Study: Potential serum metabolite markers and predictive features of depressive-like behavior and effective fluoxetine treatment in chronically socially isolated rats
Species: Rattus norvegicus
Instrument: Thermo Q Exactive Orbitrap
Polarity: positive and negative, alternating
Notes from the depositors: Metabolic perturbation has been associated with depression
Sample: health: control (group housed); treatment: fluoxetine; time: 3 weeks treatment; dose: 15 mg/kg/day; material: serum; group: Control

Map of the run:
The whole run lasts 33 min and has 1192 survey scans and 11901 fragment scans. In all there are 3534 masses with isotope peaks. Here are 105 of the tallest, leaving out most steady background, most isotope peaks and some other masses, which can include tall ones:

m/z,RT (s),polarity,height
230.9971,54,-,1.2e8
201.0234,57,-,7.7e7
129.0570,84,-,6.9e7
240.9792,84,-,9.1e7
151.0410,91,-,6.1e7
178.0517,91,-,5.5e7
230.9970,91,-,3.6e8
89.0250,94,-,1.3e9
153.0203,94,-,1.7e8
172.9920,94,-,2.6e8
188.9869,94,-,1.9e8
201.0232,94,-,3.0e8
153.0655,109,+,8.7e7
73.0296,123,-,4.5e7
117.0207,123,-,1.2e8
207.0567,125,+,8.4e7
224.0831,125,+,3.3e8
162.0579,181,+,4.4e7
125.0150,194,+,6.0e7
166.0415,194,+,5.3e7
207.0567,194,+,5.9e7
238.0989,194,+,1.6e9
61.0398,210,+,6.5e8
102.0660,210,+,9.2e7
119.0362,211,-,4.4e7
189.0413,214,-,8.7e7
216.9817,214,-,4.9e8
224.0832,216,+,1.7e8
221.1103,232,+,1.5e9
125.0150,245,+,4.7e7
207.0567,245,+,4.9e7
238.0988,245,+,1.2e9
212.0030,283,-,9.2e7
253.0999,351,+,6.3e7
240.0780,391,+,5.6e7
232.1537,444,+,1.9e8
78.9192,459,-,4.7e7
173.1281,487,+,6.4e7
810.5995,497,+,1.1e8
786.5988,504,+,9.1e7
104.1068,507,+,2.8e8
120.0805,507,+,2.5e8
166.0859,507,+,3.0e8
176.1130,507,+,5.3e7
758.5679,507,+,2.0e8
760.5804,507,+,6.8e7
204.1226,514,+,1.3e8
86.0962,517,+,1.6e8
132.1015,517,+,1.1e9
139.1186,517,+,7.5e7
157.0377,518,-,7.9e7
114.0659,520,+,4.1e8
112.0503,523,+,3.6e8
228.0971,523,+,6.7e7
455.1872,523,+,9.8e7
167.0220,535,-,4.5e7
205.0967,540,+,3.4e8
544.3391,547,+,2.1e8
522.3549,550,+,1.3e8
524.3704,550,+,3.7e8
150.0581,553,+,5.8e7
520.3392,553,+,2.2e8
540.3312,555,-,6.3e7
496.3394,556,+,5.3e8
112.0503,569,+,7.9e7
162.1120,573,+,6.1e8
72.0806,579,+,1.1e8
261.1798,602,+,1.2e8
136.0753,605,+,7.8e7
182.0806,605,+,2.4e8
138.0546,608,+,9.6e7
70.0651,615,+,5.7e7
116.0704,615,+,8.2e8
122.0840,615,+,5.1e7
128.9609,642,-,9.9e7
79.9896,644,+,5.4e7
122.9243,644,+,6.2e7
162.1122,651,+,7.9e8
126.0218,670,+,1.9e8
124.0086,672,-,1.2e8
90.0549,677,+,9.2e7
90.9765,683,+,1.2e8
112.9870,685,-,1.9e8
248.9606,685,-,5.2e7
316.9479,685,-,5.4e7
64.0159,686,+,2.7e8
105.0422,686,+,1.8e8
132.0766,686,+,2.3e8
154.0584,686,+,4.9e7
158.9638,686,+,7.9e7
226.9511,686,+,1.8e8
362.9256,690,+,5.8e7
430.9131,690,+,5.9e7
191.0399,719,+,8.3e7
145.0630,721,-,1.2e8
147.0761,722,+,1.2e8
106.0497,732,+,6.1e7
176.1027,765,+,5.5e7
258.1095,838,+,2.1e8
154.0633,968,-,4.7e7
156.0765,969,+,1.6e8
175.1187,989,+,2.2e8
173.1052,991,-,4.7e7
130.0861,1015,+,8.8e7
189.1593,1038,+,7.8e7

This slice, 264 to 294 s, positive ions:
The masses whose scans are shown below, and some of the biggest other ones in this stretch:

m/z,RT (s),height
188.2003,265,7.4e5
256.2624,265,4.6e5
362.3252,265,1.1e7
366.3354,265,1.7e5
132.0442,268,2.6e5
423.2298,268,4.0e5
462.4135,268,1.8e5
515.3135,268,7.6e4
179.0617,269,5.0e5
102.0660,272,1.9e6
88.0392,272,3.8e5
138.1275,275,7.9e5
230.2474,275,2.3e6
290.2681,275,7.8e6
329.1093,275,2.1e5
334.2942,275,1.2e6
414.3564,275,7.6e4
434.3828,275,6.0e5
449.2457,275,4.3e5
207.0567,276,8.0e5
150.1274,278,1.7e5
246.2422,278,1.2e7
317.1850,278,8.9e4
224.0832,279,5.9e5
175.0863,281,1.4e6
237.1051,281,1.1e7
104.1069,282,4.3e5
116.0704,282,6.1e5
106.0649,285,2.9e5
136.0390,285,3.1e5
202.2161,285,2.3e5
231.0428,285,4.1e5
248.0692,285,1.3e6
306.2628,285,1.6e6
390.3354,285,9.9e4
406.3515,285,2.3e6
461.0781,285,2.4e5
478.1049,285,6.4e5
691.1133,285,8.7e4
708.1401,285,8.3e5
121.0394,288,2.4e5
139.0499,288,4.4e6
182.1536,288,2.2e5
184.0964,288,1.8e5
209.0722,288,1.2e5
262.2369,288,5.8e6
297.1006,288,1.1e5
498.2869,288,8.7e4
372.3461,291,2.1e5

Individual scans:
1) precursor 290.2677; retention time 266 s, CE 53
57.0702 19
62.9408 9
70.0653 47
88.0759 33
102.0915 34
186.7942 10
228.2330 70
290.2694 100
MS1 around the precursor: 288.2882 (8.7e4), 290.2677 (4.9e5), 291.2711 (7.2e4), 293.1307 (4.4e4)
[M+H]+ of C16H35NO3; a weak lead is 2-[decyl-[2-(2-hydroxyethoxy)ethyl]amino]ethanol, CCCCCCCCCCN(CCO)CCOCCO or something close to it. Likely class: Organonitrogen compounds.
Assigned peaks: m/z 57.0702 C4H9+; m/z 70.0653 C4H8N+; m/z 88.0759 C4H10NO+; m/z 102.0915 C5H12NO+; m/z 228.2330 C14H30NO+ (C2H6O2 lost); m/z 290.2694 C16H36NO3+ (precursor)

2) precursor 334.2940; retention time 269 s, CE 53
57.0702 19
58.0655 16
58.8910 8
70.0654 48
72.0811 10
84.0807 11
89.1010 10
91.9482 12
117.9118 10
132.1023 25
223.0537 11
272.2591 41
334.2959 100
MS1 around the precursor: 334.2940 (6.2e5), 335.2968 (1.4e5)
[M+H]+ of C18H39NO4; a weak lead is 2-[2-[decyl-[2-(2-hydroxyethoxy)ethyl]amino]ethoxy]ethanol, CCCCCCCCCCN(CCOCCO)CCOCCO or something close to it.
Assigned peaks: m/z 57.0702 C4H9+; m/z 58.0655 C3H8N+; m/z 70.0654 C4H8N+; m/z 72.0811 C4H10N+; m/z 84.0807 C5H10N+; m/z 132.1023 C6H14NO2+; m/z 272.2591 C16H34NO2+ (C2H6O2 lost); m/z 334.2959 C18H40NO4+ (precursor)

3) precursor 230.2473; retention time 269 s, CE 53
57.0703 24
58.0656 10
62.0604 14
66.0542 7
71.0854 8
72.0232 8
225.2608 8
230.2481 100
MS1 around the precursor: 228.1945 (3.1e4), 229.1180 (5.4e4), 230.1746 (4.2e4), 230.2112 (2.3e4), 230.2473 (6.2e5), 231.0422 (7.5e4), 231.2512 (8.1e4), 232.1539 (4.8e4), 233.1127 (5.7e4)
The ion is C14H32NO+.
Assigned peaks: m/z 57.0703 C4H9+; m/z 58.0656 C3H8N+; m/z 62.0604 C2H8NO+; m/z 71.0854 C5H11+; m/z 230.2481 C14H32NO+ (precursor)

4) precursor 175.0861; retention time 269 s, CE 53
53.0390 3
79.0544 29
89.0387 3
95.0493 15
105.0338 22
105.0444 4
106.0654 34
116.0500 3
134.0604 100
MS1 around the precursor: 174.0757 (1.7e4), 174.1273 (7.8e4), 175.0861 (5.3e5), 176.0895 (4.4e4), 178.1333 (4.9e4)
The ion is C10H11N2O+.
Assigned peaks: m/z 79.0544 C6H7+ (C4H4N2O lost); m/z 95.0493 C6H7O+ (C4H4N2 lost); m/z 105.0338 C7H5O+ (C3H6N2 lost); m/z 105.0444 C6H5N2+ (C4H6O lost); m/z 106.0654 C7H8N+ (C3H3NO lost); m/z 134.0604 C8H8NO+ (C2H3N lost)

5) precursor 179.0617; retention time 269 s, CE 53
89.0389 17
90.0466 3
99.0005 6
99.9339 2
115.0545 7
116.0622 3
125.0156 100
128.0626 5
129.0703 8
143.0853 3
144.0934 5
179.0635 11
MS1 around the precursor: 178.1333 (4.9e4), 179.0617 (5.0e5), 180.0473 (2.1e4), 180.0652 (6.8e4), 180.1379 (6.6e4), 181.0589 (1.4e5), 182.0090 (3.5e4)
The ion is C11H12Cl+. Likely class: Benzene and substituted derivatives.
Assigned peaks: m/z 89.0389 C7H5+ (C4H7Cl lost); m/z 99.0005 C5H4Cl+ (C6H8 lost); m/z 115.0545 C9H7+ (C2H5Cl lost); m/z 125.0156 C7H6Cl+ (C4H6 lost); m/z 129.0703 C10H9+ (CH3Cl lost); m/z 179.0635 C11H12Cl+ (precursor)

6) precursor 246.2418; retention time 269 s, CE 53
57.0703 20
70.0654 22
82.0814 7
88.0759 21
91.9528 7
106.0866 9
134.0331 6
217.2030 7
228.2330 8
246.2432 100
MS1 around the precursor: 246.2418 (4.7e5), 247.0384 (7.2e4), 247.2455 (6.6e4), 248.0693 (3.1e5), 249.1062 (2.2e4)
The ion is C14H32NO2+.
Assigned peaks: m/z 57.0703 C4H9+; m/z 228.2330 C14H30NO+ (H2O lost); m/z 246.2432 C14H32NO2+ (precursor)

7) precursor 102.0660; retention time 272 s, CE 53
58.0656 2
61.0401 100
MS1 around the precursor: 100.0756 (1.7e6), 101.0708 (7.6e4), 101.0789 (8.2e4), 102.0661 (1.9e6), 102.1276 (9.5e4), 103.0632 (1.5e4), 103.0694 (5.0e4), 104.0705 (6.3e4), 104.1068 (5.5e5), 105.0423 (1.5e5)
The ion is C3H8N3O+.

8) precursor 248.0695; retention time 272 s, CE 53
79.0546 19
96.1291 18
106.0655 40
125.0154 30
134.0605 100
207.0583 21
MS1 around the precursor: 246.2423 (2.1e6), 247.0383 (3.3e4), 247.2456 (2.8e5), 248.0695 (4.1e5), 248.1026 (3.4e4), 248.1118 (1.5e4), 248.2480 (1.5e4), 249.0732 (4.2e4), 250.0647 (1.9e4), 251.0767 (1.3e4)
Formula candidates: C8H14N3O4S+, score 0.89. If right, neutral C8H13N3O4S, [M+H]+. Assuming C8H14N3O4S+: fragment formulas: 134.0605 C8H8NO+, 106.0655 C7H8N+, 79.0546 C6H7+.

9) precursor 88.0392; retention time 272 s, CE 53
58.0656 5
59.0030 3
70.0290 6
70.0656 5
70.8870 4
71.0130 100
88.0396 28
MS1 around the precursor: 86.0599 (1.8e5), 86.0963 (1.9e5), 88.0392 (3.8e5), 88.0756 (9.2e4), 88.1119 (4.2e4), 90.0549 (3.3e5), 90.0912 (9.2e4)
The ion is C3H6NO2+.
Assigned peaks: m/z 70.0290 C3H4NO+ (H2O lost); m/z 71.0130 C3H3O2+ (NH3 lost); m/z 88.0396 C3H6NO2+ (precursor)

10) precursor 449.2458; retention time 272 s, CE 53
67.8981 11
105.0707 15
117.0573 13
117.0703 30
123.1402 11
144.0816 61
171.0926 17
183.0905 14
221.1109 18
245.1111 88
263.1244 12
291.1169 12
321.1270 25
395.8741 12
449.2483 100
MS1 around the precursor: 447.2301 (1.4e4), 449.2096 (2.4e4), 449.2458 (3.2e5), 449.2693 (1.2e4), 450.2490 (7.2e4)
Formula candidates: C24H37N2O4S+, score 0.49.

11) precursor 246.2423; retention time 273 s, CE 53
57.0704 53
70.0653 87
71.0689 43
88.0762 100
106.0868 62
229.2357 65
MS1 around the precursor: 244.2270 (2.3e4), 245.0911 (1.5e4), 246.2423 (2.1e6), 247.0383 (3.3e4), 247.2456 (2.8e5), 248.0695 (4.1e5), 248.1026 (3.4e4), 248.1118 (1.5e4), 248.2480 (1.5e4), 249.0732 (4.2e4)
The ion is C14H32NO2+.
Assigned peaks: m/z 57.0704 C4H9+

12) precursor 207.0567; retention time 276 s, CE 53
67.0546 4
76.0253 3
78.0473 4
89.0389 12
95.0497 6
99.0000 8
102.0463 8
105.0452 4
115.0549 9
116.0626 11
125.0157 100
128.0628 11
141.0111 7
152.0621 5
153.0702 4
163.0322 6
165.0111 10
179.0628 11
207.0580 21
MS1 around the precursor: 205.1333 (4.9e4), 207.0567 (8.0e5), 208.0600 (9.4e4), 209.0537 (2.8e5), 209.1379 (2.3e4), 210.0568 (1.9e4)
The ion is C12H12ClO+.
Assigned peaks: m/z 67.0546 C5H7+; m/z 89.0389 C7H5+; m/z 95.0497 C6H7O+; m/z 99.0000 C5H4Cl+; m/z 115.0549 C9H7+ (C3H5ClO lost); m/z 116.0626 C9H8+•; m/z 125.0157 C7H6Cl+ (C5H6O lost); m/z 128.0628 C10H8+•; m/z 141.0111 C7H6ClO+ (C5H6 lost); m/z 153.0702 C12H9+; m/z 163.0322 C10H8Cl+ (C2H4O lost); m/z 165.0111 C9H6ClO+ (C3H6 lost); m/z 179.0628 C11H12Cl+ (CO lost); m/z 207.0580 C12H12ClO+ (precursor)

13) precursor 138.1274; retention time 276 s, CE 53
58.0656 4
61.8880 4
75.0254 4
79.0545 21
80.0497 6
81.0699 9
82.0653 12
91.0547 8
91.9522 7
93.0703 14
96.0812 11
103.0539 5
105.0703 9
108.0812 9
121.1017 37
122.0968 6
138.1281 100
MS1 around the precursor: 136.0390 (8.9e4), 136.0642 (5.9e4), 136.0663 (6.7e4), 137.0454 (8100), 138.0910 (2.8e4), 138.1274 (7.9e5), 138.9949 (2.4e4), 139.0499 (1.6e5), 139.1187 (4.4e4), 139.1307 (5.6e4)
The ion is C9H16N+.
Assigned peaks: m/z 58.0656 C3H8N+ (C6H8 lost); m/z 79.0545 C6H7+ (C3H9N lost); m/z 80.0497 C5H6N+ (C4H10 lost); m/z 81.0699 C6H9+ (C3H7N lost); m/z 82.0653 C5H8N+ (C4H8 lost); m/z 93.0703 C7H9+ (C2H7N lost); m/z 96.0812 C6H10N+ (C3H6 lost); m/z 108.0812 C7H10N+ (C2H6 lost); m/z 121.1017 C9H13+ (NH3 lost); m/z 122.0968 C8H12N+ (CH4 lost); m/z 138.1281 C9H16N+ (precursor)

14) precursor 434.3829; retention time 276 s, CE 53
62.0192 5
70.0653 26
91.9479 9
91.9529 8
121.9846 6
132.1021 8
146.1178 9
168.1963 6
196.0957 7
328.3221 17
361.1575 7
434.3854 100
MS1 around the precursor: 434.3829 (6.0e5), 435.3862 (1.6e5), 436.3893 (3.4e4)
No annotation.

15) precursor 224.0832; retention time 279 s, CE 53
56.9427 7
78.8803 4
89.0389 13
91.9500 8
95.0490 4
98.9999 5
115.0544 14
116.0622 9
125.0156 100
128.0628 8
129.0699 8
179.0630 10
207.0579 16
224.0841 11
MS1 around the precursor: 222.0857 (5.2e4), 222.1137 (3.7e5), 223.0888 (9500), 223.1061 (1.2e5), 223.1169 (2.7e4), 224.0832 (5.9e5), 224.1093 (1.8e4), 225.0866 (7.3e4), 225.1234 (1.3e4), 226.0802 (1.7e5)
The ion is C12H15ClNO+. Likely class: Benzene and substituted derivatives.
Assigned peaks: m/z 89.0389 C7H5+; m/z 98.9999 C5H4Cl+; m/z 115.0544 C9H7+; m/z 125.0156 C7H6Cl+ (C5H9NO lost); m/z 129.0699 C10H9+ (C2H6ClNO lost); m/z 179.0630 C11H12Cl+ (CH3NO lost); m/z 207.0579 C12H12ClO+ (NH3 lost); m/z 224.0841 C12H15ClNO+ (precursor)

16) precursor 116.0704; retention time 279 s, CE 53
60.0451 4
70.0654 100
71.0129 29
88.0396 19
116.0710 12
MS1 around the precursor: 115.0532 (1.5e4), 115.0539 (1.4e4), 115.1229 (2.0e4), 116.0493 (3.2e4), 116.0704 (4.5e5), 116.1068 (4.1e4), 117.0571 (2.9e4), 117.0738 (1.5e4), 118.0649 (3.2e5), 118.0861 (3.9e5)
The ion is C5H10NO2+. Likely class: Carboxylic acids and derivatives. Possibly formed in the source.
Assigned peaks: m/z 60.0451 C2H6NO+ (C3H4O lost); m/z 70.0654 C4H8N+ (CH2O2 lost); m/z 71.0129 C3H3O2+ (C2H7N lost); m/z 88.0396 C3H6NO2+ (C2H4 lost); m/z 116.0710 C5H10NO2+ (precursor)

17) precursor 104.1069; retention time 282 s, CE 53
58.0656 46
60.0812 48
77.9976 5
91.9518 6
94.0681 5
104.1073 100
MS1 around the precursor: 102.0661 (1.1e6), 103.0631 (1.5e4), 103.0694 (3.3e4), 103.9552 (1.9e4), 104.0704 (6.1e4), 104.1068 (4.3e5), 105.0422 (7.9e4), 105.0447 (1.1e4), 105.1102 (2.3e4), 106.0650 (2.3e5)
The ion is C5H14NO+. Likely class: Organonitrogen compounds.
Assigned peaks: m/z 58.0656 C3H8N+ (C2H6O lost); m/z 60.0812 C3H10N+ (C2H4O lost); m/z 104.1073 C5H14NO+ (precursor)

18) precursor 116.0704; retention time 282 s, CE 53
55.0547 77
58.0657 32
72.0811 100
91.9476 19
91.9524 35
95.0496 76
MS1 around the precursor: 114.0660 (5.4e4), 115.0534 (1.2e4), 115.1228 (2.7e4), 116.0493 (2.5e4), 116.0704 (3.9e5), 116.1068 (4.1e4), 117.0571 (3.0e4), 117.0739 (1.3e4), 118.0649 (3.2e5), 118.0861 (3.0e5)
The ion is C5H10NO2+. Possibly formed in the source.
Assigned peaks: m/z 55.0547 C4H7+ (CH3NO2 lost); m/z 58.0657 C3H8N+ (C2H2O2 lost); m/z 72.0811 C4H10N+ (CO2 lost)

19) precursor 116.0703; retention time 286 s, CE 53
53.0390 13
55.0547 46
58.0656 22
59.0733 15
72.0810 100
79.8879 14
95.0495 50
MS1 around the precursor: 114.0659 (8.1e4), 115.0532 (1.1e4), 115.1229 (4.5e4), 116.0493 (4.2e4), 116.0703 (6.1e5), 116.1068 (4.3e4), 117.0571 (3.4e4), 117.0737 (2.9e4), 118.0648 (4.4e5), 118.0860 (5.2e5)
The ion is C5H10NO2+. Possibly formed in the source.
Assigned peaks: m/z 53.0390 C4H5+ (CH5NO2 lost); m/z 55.0547 C4H7+ (CH3NO2 lost); m/z 58.0656 C3H8N+ (C2H2O2 lost); m/z 72.0810 C4H10N+ (CO2 lost)

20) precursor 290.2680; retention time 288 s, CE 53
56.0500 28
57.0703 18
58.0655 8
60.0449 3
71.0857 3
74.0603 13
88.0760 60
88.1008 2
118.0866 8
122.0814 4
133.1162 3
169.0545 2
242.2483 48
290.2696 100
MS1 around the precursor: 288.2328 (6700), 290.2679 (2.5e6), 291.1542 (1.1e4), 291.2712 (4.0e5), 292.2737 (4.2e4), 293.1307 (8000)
The ion is C16H36NO3+. Likely class: Organonitrogen compounds.
Assigned peaks: m/z 56.0500 C3H6N+; m/z 57.0703 C4H9+; m/z 58.0655 C3H8N+; m/z 60.0449 C2H6NO+; m/z 71.0857 C5H11+; m/z 74.0603 C3H8NO+; m/z 88.0760 C4H10NO+; m/z 118.0866 C5H12NO2+; m/z 122.0814 C4H12NO3+; m/z 242.2483 C15H32NO+ (CH4O2 lost); m/z 290.2696 C16H36NO3+ (precursor)

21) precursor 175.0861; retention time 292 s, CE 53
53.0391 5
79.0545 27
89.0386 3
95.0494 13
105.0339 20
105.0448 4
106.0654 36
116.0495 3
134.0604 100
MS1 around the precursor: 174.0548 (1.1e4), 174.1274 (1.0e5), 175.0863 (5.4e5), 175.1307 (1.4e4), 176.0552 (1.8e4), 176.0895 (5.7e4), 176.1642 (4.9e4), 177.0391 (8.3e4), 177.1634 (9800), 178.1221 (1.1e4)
The ion is C10H11N2O+.
Assigned peaks: m/z 53.0391 C4H5+; m/z 79.0545 C6H7+ (C4H4N2O lost); m/z 95.0494 C6H7O+ (C4H4N2 lost); m/z 105.0339 C7H5O+ (C3H6N2 lost); m/z 105.0448 C6H5N2+ (C4H6O lost); m/z 106.0654 C7H8N+ (C3H3NO lost); m/z 134.0604 C8H8NO+ (C2H3N lost)

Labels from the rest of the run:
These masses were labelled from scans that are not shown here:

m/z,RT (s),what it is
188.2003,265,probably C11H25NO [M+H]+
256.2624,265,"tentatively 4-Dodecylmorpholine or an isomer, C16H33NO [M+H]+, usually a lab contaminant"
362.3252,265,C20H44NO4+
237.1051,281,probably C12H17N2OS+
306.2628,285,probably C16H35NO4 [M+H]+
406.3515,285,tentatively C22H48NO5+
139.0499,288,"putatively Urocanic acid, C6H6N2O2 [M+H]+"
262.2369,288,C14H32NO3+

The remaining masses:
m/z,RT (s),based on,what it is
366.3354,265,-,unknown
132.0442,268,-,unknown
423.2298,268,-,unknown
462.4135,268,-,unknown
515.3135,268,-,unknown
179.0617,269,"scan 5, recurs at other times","C11H12Cl+ (perhaps background, or a peak's tail)"
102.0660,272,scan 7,C3H8N3O+
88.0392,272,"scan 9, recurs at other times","C3H6NO2+ (perhaps background, or a peak's tail)"
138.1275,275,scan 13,C9H16N+
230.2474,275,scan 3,C14H32NO+
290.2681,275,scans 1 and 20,"tentatively 2-[decyl-[2-(2-hydroxyethoxy)ethyl]amino]ethanol or an isomer, C16H35NO3 [M+H]+, usually a lab contaminant"
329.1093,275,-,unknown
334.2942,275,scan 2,"tentatively 2-[2-[decyl-[2-(2-hydroxyethoxy)ethyl]amino]ethoxy]ethanol or an isomer, C18H39NO4 [M+H]+, usually a lab contaminant"
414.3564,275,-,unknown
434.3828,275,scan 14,unknown
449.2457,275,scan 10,unknown
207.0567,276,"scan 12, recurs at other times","C12H12ClO+ (perhaps background, or a peak's tail)"
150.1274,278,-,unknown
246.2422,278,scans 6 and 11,C14H32NO2+
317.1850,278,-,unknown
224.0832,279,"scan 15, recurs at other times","C12H15ClNO+ (perhaps background, or a peak's tail)"
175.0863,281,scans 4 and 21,C10H11N2O+
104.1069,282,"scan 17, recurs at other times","C5H14NO+ (perhaps background, or a peak's tail)"
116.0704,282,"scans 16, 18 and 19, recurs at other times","C5H10NO2+ (perhaps background, or a peak's tail)"
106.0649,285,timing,probably an in-source fragment of the molecule that gives 175.0863 (C10H11N2O+)
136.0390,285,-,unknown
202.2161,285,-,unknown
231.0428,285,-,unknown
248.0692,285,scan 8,unknown
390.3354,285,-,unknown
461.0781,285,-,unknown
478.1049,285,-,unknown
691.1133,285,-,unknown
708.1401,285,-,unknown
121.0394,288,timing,probably [M+H-H2O]+ of the molecule that gives 139.0499 (putatively Urocanic acid)
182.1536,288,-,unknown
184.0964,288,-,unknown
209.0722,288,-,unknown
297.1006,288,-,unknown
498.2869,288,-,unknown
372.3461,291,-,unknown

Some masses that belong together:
- At 288 s, 2 masses probably come from one molecule, putatively Urocanic acid (C6H6N2O2): 139.0499 [M+H]+ and 121.0394 [M+H-H2O]+.